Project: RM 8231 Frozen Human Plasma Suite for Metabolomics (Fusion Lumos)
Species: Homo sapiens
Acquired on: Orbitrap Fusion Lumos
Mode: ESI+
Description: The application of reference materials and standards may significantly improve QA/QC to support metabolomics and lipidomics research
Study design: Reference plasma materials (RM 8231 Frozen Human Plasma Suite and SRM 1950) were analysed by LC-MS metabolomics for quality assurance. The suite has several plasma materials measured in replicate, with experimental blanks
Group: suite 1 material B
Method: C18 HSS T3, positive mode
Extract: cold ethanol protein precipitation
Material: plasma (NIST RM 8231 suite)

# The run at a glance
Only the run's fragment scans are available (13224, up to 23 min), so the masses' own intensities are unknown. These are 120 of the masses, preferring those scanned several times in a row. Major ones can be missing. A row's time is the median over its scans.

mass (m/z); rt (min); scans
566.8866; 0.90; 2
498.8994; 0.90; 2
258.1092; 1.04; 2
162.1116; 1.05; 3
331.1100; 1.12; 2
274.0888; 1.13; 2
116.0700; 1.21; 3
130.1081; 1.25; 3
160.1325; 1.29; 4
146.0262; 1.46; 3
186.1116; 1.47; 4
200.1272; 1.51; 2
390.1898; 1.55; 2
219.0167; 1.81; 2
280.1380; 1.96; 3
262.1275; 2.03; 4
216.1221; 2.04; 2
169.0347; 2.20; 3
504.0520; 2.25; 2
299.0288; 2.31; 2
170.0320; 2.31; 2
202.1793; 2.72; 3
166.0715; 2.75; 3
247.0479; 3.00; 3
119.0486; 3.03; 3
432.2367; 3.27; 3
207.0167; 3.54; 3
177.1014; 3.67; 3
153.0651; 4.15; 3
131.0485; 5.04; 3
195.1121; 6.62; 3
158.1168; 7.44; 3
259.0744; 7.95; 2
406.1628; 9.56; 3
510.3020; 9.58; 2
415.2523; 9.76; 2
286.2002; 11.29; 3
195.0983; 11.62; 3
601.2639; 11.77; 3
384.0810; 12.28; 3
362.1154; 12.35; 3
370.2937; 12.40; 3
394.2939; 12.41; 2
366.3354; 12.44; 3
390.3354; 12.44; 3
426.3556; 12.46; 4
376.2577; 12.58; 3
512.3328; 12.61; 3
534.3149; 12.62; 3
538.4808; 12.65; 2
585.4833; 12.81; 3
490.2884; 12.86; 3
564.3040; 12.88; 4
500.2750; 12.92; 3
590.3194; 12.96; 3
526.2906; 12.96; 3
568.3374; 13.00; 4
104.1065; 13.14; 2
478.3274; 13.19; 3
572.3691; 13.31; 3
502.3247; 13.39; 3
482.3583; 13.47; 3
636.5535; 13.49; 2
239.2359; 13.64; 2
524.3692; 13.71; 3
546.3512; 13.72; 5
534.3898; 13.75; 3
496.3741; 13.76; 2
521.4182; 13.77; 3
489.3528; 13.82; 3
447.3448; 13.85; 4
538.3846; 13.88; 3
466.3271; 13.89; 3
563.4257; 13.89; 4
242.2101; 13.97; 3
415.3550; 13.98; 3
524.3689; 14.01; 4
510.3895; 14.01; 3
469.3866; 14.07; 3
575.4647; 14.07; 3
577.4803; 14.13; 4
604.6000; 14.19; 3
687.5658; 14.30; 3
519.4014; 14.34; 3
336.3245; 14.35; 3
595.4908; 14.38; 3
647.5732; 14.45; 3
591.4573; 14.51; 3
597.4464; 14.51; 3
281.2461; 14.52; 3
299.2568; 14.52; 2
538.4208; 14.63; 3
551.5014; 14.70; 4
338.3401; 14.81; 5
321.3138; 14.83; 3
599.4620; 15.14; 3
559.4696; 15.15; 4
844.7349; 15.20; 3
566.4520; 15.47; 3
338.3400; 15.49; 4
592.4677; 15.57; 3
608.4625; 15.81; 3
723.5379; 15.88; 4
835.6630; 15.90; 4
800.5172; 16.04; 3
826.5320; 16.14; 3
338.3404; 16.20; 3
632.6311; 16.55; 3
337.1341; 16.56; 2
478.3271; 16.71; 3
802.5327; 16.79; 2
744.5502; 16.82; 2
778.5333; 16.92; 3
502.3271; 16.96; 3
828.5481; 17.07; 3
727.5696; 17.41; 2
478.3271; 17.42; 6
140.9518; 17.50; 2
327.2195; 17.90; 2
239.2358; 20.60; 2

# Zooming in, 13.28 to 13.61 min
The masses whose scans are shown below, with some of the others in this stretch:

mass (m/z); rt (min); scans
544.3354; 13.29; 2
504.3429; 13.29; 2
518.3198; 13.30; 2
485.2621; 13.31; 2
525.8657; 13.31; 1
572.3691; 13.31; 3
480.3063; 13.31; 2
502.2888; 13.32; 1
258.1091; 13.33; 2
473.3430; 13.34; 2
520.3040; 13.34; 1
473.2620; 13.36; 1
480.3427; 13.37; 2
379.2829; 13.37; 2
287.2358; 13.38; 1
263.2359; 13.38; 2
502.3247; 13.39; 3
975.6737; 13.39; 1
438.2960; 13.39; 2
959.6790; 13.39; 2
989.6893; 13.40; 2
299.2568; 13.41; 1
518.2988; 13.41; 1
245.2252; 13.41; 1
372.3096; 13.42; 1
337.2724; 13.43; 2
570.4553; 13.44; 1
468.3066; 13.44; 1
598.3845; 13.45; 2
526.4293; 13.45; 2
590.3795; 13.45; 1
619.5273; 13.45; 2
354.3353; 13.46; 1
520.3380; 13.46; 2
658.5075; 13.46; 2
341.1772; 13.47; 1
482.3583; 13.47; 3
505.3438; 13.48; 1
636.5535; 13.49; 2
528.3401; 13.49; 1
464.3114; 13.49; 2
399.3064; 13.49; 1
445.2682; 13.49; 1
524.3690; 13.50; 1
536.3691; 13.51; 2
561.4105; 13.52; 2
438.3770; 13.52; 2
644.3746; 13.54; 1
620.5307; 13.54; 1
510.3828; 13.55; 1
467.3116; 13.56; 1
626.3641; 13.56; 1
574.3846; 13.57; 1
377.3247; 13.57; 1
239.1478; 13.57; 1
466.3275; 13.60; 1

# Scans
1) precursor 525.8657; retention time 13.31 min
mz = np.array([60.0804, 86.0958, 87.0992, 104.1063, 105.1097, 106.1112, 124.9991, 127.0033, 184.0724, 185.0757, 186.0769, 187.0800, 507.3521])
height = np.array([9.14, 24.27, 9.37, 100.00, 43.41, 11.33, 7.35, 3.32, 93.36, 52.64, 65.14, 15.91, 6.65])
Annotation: By mass alone: 104.1063 C5H14NO+, 86.0958 C5H12N+, 60.0804 C3H10N+. Possible markers: 104.1063 (choline).

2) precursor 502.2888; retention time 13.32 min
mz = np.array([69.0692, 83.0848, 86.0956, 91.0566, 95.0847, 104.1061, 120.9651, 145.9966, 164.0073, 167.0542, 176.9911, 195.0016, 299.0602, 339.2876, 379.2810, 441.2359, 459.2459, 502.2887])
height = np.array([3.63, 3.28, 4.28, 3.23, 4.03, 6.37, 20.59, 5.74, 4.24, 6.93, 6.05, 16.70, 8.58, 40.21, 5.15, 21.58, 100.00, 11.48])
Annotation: Tentative: LPE 18:1 (C23H46NO7P, [M+Na]+). The chain is known only by its carbons and double bonds. (lysophosphatidylethanolamine).
Peak formulas, by exact mass: 502.2887 = C23H46NNaO7P+ (precursor); 459.2459 = C21H41NaO7P+ (loss of C2H5N); 339.2876 = C21H39O3+; 195.0016 = C3H9NaO6P+; 176.9911 = C3H7NaO5P+; 164.0073 = C2H8NNaO4P+; 145.9966 = C2H6NNaO3P+

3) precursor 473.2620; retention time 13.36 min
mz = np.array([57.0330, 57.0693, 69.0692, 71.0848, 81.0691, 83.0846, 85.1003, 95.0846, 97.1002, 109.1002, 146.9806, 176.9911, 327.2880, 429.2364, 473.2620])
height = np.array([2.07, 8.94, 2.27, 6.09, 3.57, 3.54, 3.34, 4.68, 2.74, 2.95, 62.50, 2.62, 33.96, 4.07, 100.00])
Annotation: The ion is C22H43NaO7P+. Another ion of the same compound would help confirm this.
Peak formulas, by exact mass: 473.2620 = C22H43NaO7P+ (precursor); 327.2880 = C20H39O3+; 176.9911 = C3H7NaO5P+; 146.9806 = C2H5NaO4P+; 109.1002 = C8H13+; 97.1002 = C7H13+; 95.0846 = C7H11+; 85.1003 = C6H13+; 83.0846 = C6H11+; 81.0691 = C6H9+; 71.0848 = C5H11+; 57.0693 = C4H9+

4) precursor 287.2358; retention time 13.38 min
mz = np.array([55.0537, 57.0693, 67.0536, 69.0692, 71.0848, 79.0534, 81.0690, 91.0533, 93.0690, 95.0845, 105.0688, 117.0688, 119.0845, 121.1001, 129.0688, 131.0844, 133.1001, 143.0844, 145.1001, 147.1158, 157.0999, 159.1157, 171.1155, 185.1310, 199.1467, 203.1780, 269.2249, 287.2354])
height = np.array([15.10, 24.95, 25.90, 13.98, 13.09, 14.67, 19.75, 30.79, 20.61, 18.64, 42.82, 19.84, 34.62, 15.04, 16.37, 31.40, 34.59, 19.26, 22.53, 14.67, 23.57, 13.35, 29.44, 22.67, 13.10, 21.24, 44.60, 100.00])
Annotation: The ion is C20H31O+.
Peak formulas, by exact mass: 287.2354 = C20H31O+ (precursor); 269.2249 = C20H29+ (loss of H2O); 203.1780 = C15H23+ (loss of C5H8O); 199.1467 = C15H19+ (loss of C5H12O); 185.1310 = C14H17+; 171.1155 = C13H15+; 159.1157 = C12H15+; 157.0999 = C12H13+; 147.1158 = C11H15+; 145.1001 = C11H13+; 143.0844 = C11H11+; 133.1001 = C10H13+; 131.0844 = C10H11+; 129.0688 = C10H9+; 121.1001 = C9H13+; 119.0845 = C9H11+; 117.0688 = C9H9+; 105.0688 = C8H9+; 95.0845 = C7H11+; 93.0690 = C7H9+; 91.0533 = C7H7+; 81.0690 = C6H9+; 79.0534 = C6H7+; 71.0848 = C5H11+; 69.0692 = C5H9+; 67.0536 = C5H7+; 57.0693 = C4H9+; 55.0537 = C4H7+

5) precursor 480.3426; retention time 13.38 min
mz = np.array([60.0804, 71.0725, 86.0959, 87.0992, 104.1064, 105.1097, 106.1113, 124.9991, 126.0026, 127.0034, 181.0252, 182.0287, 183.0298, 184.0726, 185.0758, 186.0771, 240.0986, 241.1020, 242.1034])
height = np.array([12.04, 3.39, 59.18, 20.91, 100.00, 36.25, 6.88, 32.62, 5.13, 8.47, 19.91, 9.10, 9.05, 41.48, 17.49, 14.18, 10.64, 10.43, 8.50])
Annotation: The ion is C24H51NO6P+. Class: Glycerophospholipids.
Peak formulas, by exact mass: 240.0986 = C8H19NO5P+; 184.0726 = C5H15NO4P+; 181.0252 = C5H10O5P+; 124.9991 = C2H6O4P+; 104.1064 = C5H14NO+; 86.0959 = C5H12N+; 60.0804 = C3H10N+

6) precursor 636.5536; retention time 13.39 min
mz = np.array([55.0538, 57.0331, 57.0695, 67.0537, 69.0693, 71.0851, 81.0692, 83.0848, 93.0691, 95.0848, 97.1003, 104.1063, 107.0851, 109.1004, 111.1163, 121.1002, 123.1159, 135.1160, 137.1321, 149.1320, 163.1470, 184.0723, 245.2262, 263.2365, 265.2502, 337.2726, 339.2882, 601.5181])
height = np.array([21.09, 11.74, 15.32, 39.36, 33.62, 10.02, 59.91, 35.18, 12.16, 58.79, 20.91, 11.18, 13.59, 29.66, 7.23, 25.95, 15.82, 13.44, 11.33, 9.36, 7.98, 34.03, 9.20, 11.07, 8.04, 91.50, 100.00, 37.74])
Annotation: Level 4: C39H74NO5+.
Peak formulas, by exact mass: 339.2882 = C24H37N+•; 337.2726 = C24H35N+•; 265.2502 = C18H33O+; 163.1470 = C12H19+; 149.1320 = C11H17+; 137.1321 = C10H17+; 135.1160 = C10H15+; 123.1159 = C9H15+; 121.1002 = C9H13+; 111.1163 = C8H15+; 109.1004 = C8H13+; 107.0851 = C8H11+; 97.1003 = C7H13+; 95.0848 = C7H11+; 93.0691 = C7H9+; 83.0848 = C6H11+; 81.0692 = C6H9+; 71.0851 = C5H11+; 69.0693 = C5H9+; 67.0537 = C5H7+; 57.0695 = C4H9+; 57.0331 = C3H5O+; 55.0538 = C4H7+

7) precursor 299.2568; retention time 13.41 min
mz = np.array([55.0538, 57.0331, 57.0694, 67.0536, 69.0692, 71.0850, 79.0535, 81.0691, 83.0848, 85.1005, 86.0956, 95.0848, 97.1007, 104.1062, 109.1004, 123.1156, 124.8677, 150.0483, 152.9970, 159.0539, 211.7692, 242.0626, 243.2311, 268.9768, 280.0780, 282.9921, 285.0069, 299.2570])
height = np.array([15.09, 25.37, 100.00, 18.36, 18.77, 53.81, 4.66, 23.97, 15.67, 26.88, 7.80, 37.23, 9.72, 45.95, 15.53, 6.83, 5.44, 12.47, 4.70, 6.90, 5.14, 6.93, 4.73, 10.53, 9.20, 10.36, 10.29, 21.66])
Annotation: The ion is C18H35O3+.
Peak formulas, by exact mass: 299.2570 = C18H35O3+ (precursor); 123.1156 = C9H15+; 109.1004 = C8H13+; 97.1007 = C7H13+; 95.0848 = C7H11+; 85.1005 = C6H13+; 83.0848 = C6H11+; 81.0691 = C6H9+; 79.0535 = C6H7+; 71.0850 = C5H11+; 69.0692 = C5H9+; 67.0536 = C5H7+; 57.0694 = C4H9+; 57.0331 = C3H5O+; 55.0538 = C4H7+

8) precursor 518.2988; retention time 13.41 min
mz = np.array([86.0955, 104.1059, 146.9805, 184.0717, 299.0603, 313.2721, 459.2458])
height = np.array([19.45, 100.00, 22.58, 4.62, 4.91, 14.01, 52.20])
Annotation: Likely formula C24H50NO6P ([M+K]+, ion C24H50KNO6P+). Class: Glycerophospholipids. Another ion of the same compound would help confirm this.
Peak formulas, by exact mass: 313.2721 = C19H37O3+; 104.1059 = C5H14NO+; 86.0955 = C5H12N+

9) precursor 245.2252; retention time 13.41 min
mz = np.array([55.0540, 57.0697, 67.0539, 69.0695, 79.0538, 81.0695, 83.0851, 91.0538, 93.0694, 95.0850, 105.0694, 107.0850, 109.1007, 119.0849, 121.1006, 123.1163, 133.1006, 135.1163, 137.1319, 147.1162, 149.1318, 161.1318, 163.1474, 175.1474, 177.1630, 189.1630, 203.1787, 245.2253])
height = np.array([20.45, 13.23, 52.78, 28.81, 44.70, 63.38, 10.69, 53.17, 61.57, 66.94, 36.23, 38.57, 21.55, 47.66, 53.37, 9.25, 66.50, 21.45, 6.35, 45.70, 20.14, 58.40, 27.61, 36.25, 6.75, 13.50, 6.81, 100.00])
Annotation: The ion is C18H29+.
Peak formulas, by exact mass: 245.2253 = C18H29+ (precursor); 203.1787 = C15H23+ (loss of C3H6); 189.1630 = C14H21+ (loss of C4H8); 177.1630 = C13H21+ (loss of C5H8); 175.1474 = C13H19+ (loss of C5H10); 163.1474 = C12H19+ (loss of C6H10); 161.1318 = C12H17+ (loss of C6H12); 149.1318 = C11H17+ (loss of C7H12); 147.1162 = C11H15+ (loss of C7H14); 137.1319 = C10H17+; 135.1163 = C10H15+; 133.1006 = C10H13+; 123.1163 = C9H15+; 121.1006 = C9H13+; 119.0849 = C9H11+; 109.1007 = C8H13+; 107.0850 = C8H11+; 105.0694 = C8H9+; 95.0850 = C7H11+; 93.0694 = C7H9+; 91.0538 = C7H7+; 83.0851 = C6H11+; 81.0695 = C6H9+; 79.0538 = C6H7+; 69.0695 = C5H9+; 67.0539 = C5H7+; 57.0697 = C4H9+; 55.0540 = C4H7+

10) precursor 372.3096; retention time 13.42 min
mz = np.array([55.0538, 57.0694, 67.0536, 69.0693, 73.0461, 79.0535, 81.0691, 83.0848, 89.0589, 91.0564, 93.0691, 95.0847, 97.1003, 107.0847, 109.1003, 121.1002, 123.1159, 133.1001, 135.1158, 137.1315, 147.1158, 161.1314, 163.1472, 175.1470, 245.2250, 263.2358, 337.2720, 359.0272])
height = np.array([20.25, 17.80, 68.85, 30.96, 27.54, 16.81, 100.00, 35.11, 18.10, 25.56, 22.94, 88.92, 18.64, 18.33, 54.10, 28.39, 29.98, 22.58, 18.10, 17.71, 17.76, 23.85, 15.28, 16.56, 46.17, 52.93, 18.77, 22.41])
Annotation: [M+NH4]+ of C21H38O4. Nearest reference: MG 18:2; the fit is partial. Double-bond position and branching are not determined. Class: monoacylglycerol.
Peak formulas, by exact mass: 337.2720 = C21H37O3+ (loss of H2O + NH3); 263.2358 = C18H31O+; 245.2250 = C18H29+; 175.1470 = C13H19+; 163.1472 = C12H19+; 161.1314 = C12H17+; 147.1158 = C11H15+; 137.1315 = C10H17+; 135.1158 = C10H15+; 133.1001 = C10H13+; 123.1159 = C9H15+; 121.1002 = C9H13+; 109.1003 = C8H13+; 107.0847 = C8H11+; 97.1003 = C7H13+; 95.0847 = C7H11+; 93.0691 = C7H9+; 83.0848 = C6H11+; 81.0691 = C6H9+; 79.0535 = C6H7+

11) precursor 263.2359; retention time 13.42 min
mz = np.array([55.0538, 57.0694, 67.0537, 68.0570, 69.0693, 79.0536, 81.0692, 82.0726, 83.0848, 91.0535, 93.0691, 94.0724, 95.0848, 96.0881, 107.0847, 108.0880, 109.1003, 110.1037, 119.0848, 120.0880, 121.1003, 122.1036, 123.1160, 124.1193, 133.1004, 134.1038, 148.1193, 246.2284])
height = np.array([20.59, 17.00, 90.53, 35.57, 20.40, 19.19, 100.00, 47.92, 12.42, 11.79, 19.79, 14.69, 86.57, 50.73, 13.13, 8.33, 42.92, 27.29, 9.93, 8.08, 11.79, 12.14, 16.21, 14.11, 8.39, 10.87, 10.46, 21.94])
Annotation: The ion is C18H31O+.
Peak formulas, by exact mass: 133.1004 = C10H13+; 123.1160 = C9H15+; 121.1003 = C9H13+; 119.0848 = C9H11+; 109.1003 = C8H13+; 107.0847 = C8H11+; 95.0848 = C7H11+; 93.0691 = C7H9+; 91.0535 = C7H7+; 83.0848 = C6H11+; 81.0692 = C6H9+; 79.0536 = C6H7+; 69.0693 = C5H9+; 67.0537 = C5H7+; 57.0694 = C4H9+; 55.0538 = C4H7+

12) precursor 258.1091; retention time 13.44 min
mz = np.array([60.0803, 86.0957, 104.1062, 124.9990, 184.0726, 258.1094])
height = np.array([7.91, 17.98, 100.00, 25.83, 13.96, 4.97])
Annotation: [M+H]+, C8H20NO6P, O(CC(O)CO)P(=O)([O-])OCC[N+](C)(C)C, Glycero-3-phosphocholine [level 2]. Compound class: Glycerophospholipids.
Peak formulas, by exact mass: 258.1094 = C8H21NO6P+ (precursor); 184.0726 = C5H15NO4P+ (loss of C3H6O2); 124.9990 = C2H6O4P+; 104.1062 = C5H14NO+; 86.0957 = C5H12N+; 60.0803 = C3H10N+

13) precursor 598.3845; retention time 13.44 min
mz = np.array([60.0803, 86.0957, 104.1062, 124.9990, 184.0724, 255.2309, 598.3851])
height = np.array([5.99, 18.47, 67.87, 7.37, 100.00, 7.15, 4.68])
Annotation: Fragments are those of a lysophosphatidylcholine. Mass fits LPC 24:5, C32H56NO7P, as [M+H]+.
Peak formulas, by exact mass: 598.3851 = C32H57NO7P+ (precursor); 255.2309 = C16H31O2+; 184.0724 = C5H15NO4P+; 124.9990 = C2H6O4P+; 104.1062 = C5H14NO+; 86.0957 = C5H12N+; 60.0803 = C3H10N+

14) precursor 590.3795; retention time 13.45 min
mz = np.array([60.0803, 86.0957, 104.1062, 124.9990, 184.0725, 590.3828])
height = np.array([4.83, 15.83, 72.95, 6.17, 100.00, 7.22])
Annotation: The ion is C30H57NO8P+. Class: Glycerophospholipids.
Peak formulas, by exact mass: 590.3828 = C30H57NO8P+ (precursor); 184.0725 = C5H15NO4P+; 124.9990 = C2H6O4P+; 104.1062 = C5H14NO+; 86.0957 = C5H12N+; 60.0803 = C3H10N+

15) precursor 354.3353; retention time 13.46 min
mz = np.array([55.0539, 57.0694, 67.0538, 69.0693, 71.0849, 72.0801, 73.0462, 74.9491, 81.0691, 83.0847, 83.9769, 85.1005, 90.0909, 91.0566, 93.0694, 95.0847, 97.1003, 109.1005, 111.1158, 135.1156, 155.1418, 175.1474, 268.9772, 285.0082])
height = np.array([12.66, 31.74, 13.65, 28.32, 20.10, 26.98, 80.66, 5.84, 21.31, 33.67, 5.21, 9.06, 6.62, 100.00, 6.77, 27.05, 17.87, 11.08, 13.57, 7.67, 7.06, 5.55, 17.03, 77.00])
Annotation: Ion formula probably C22H44NO2+. Much of the strong signal is not assigned to this ion.

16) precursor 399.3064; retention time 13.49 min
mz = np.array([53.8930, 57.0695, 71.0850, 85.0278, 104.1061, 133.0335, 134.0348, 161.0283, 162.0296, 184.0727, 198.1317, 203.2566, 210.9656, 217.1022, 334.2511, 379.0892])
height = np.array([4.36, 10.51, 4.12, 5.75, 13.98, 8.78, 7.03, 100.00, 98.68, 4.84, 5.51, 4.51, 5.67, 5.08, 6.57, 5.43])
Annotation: The ion is C21H44NaO5+. Another ion of the same compound would help confirm this. Much of the strong signal is not assigned to this ion.

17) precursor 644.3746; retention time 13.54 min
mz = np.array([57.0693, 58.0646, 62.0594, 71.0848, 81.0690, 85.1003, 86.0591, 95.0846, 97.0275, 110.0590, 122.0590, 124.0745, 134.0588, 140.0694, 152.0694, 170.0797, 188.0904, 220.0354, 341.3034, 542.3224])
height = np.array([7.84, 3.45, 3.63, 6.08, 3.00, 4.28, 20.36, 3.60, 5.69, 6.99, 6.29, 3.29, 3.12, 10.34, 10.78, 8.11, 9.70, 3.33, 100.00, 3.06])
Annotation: Likely formula C29H58NO12P ([M+H]+, ion C29H59NO12P+). Class: Glycerophospholipids.
Peak formulas, by exact mass: 341.3034 = C21H41O3+; 188.0904 = C8H14NO4+; 170.0797 = C8H12NO3+; 152.0694 = C8H10NO2+; 140.0694 = C7H10NO2+; 122.0590 = C7H8NO+; 110.0590 = C6H8NO+; 97.0275 = C5H5O2+; 86.0591 = C4H8NO+; 85.1003 = C6H13+; 71.0848 = C5H11+; 57.0693 = C4H9+
Chance of each structure for C29H58NO12P [M+H]+: CCCCCCCCCCCCCCCCCC(=O)OCC(O)COP(=O)(O)OCCNCC1(O)OCC(O)C(O)C1O (20%); CCCCCCCCCCCCCCCCCC(=O)OC(CO)COP(=O)(O)OCCNCC1(O)OCC(O)C(O)C1O (7%); CCCCCCCCCCCCCCCCCC(=O)OCC(O)COP(=O)(O)OCCNC1OC(CO)C(O)C(O)C1O (in silico) (6%); not listed (67%)

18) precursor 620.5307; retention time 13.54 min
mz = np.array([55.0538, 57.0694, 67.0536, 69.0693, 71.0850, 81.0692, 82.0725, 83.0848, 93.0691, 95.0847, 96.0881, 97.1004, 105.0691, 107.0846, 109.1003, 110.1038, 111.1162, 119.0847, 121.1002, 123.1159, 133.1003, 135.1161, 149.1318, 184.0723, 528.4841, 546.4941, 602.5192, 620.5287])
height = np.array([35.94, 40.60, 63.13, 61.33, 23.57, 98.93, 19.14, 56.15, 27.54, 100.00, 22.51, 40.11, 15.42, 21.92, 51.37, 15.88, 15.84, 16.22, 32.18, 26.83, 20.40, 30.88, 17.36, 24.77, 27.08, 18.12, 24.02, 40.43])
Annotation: Ion formula probably C39H71O5+.

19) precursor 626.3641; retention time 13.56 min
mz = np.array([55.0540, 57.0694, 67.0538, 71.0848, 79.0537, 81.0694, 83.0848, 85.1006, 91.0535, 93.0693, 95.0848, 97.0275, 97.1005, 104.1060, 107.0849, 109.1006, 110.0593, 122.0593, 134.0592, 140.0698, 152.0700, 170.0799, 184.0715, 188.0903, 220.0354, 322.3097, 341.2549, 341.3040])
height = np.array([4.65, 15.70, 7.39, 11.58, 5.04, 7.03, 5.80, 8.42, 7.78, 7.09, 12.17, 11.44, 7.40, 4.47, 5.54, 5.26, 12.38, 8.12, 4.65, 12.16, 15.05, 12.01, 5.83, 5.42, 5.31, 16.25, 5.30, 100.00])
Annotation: The ion is C29H57NO11P+. Another ion of the same compound would help confirm this.
Peak formulas, by exact mass: 341.3040 = C24H39N+•; 220.0354 = C7H11NO5P+; 188.0903 = C8H14NO4+; 184.0715 = C5H15NO4P+; 170.0799 = C8H12NO3+; 152.0700 = C8H10NO2+; 140.0698 = C7H10NO2+; 134.0592 = C8H8NO+; 122.0593 = C7H8NO+; 110.0593 = C6H8NO+; 109.1006 = C8H13+; 107.0849 = C8H11+; 104.1060 = C5H14NO+; 97.1005 = C7H13+; 97.0275 = C5H5O2+; 95.0848 = C7H11+; 93.0693 = C7H9+; 91.0535 = C7H7+; 85.1006 = C6H13+; 83.0848 = C6H11+; 81.0694 = C6H9+; 79.0537 = C6H7+; 71.0848 = C5H11+; 67.0538 = C5H7+; 57.0694 = C4H9+; 55.0540 = C4H7+

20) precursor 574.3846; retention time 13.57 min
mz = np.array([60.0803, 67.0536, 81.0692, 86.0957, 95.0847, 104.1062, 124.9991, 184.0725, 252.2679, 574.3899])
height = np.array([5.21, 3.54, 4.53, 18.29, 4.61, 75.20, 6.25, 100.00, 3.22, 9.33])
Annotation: Likely formula C30H56NO7P ([M+H]+, ion C30H57NO7P+). Class: Glycerophospholipids.
Peak formulas, by exact mass: 184.0725 = C5H15NO4P+; 124.9991 = C2H6O4P+; 104.1062 = C5H14NO+; 95.0847 = C7H11+; 86.0957 = C5H12N+; 81.0692 = C6H9+; 60.0803 = C3H10N+

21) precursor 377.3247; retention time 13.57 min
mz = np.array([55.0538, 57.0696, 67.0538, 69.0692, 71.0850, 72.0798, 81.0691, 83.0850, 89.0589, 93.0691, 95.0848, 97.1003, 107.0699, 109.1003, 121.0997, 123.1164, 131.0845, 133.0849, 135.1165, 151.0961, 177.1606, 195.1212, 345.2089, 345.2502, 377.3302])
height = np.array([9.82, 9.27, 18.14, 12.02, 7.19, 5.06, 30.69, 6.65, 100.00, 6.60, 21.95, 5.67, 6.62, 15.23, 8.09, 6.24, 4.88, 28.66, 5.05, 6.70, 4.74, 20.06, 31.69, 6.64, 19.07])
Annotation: The ion is C21H45O5+. Another ion of the same compound would help confirm this.
Peak formulas, by exact mass: 195.1212 = C8H19O5+; 151.0961 = C6H15O4+; 135.1165 = C10H15+; 131.0845 = C10H11+; 123.1164 = C9H15+; 121.0997 = C9H13+; 109.1003 = C8H13+; 107.0699 = C4H11O3+; 97.1003 = C7H13+; 95.0848 = C7H11+; 93.0691 = C7H9+; 83.0850 = C6H11+; 81.0691 = C6H9+; 71.0850 = C5H11+; 69.0692 = C5H9+; 67.0538 = C5H7+; 57.0696 = C4H9+; 55.0538 = C4H7+

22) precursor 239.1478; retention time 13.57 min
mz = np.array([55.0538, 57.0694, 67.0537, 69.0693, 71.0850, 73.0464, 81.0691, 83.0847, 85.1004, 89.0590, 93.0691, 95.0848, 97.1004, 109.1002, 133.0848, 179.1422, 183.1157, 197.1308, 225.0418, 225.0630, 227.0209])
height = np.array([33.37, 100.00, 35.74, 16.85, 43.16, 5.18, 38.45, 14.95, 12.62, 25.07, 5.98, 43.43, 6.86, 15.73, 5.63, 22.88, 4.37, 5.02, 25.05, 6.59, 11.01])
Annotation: The ion is C10H23O6+.
Peak formulas, by exact mass: 133.0848 = C6H13O3+; 109.1002 = C8H13+; 97.1004 = C7H13+; 95.0848 = C7H11+; 93.0691 = C7H9+; 89.0590 = C4H9O2+; 85.1004 = C6H13+; 83.0847 = C6H11+; 81.0691 = C6H9+; 71.0850 = C5H11+; 69.0693 = C5H9+; 67.0537 = C5H7+; 57.0694 = C4H9+; 55.0538 = C4H7+

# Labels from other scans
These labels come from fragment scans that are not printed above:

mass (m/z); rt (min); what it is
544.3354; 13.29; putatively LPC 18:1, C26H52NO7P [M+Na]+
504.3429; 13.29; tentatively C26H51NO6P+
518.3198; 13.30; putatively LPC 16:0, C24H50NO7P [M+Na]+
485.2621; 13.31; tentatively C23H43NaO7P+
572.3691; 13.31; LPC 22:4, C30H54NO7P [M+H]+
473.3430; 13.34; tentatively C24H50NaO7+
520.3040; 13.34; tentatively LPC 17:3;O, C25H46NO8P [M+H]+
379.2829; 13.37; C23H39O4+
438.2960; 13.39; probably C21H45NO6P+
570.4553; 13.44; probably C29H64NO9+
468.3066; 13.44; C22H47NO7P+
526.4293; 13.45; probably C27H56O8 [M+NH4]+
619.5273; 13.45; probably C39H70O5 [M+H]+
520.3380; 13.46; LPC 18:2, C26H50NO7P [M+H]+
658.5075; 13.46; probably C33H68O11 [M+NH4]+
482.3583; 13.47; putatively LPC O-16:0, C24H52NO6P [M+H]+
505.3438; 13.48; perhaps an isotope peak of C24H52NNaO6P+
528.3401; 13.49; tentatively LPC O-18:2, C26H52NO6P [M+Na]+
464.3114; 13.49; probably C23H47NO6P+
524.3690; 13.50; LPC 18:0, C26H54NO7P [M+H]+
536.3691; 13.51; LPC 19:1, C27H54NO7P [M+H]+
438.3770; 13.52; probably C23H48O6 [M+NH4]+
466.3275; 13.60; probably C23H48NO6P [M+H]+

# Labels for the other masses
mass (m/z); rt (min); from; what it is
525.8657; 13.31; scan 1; unknown
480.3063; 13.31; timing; probably [M+H]+ of the molecule that gives 502.2888 (tentatively LPE 18:1 or an isomer)
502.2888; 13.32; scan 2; tentatively LPE 18:1 or an isomer, C23H46NO7P [M+Na]+
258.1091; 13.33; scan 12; putatively Glycero-3-phosphocholine, C8H20NO6P [M+H]+
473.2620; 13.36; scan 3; probably C22H43NaO7P+
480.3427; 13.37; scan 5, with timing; probably [M+H]+ of the molecule that gives 518.2988 (C24H50NO6P)
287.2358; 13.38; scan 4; C20H31O+
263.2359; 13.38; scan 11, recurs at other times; C18H31O+ (perhaps background, or a peak's tail)
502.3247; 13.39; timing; probably [M+Na]+ of the molecule that gives 518.2988 (C24H50NO6P)
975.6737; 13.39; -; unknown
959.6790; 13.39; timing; probably [2M+H]+ of the molecule that gives 518.2988 (C24H50NO6P)
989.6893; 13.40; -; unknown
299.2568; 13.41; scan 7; C18H35O3+
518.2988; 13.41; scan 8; probably C24H50NO6P [M+K]+
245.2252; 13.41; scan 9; C18H29+
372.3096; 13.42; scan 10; tentatively MG 18:2 or an isomer, C21H38O4 [M+NH4]+
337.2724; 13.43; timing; probably [M+H-H2O]+ of the molecule that gives 372.3096 (tentatively MG 18:2 or an isomer)
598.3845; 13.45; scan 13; LPC 24:5, C32H56NO7P [M+H]+
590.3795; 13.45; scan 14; C30H57NO8P+
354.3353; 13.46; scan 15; tentatively C22H44NO2+ (the spectrum may be mixed)
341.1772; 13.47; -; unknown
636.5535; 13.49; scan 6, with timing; probably [M+NH4]+ of the molecule that gives 619.5273 (C39H70O5)
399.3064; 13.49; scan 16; probably C21H44NaO5+ (the spectrum may be mixed)
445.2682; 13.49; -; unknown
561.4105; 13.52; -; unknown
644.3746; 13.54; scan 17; probably C29H58NO12P [M+H]+
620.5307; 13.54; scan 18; perhaps an isotope peak of C39H71O5+
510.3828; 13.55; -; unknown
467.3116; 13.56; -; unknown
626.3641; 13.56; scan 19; probably C29H57NO11P+
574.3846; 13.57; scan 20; probably C30H56NO7P [M+H]+
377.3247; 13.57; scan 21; probably C21H45O5+
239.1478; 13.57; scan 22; C10H23O6+

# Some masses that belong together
- At 13.32 min, 2 masses probably come from one molecule, tentatively LPE 18:1 or an isomer (C23H46NO7P): 502.2888 [M+Na]+ and 480.3063 [M+H]+.
- At 13.41 min, 4 masses probably come from one molecule, C24H50NO6P: 518.2988 [M+K]+, 480.3427 [M+H]+, 502.3247 [M+Na]+ and 959.6790 [2M+H]+.
- At 13.42 min, 2 masses probably come from one molecule, tentatively MG 18:2 or an isomer (C21H38O4): 372.3096 [M+NH4]+ and 337.2724 [M+H-H2O]+.
- At 13.45 min, 2 masses probably come from one molecule, C39H70O5: 619.5273 [M+H]+ and 636.5535 [M+NH4]+.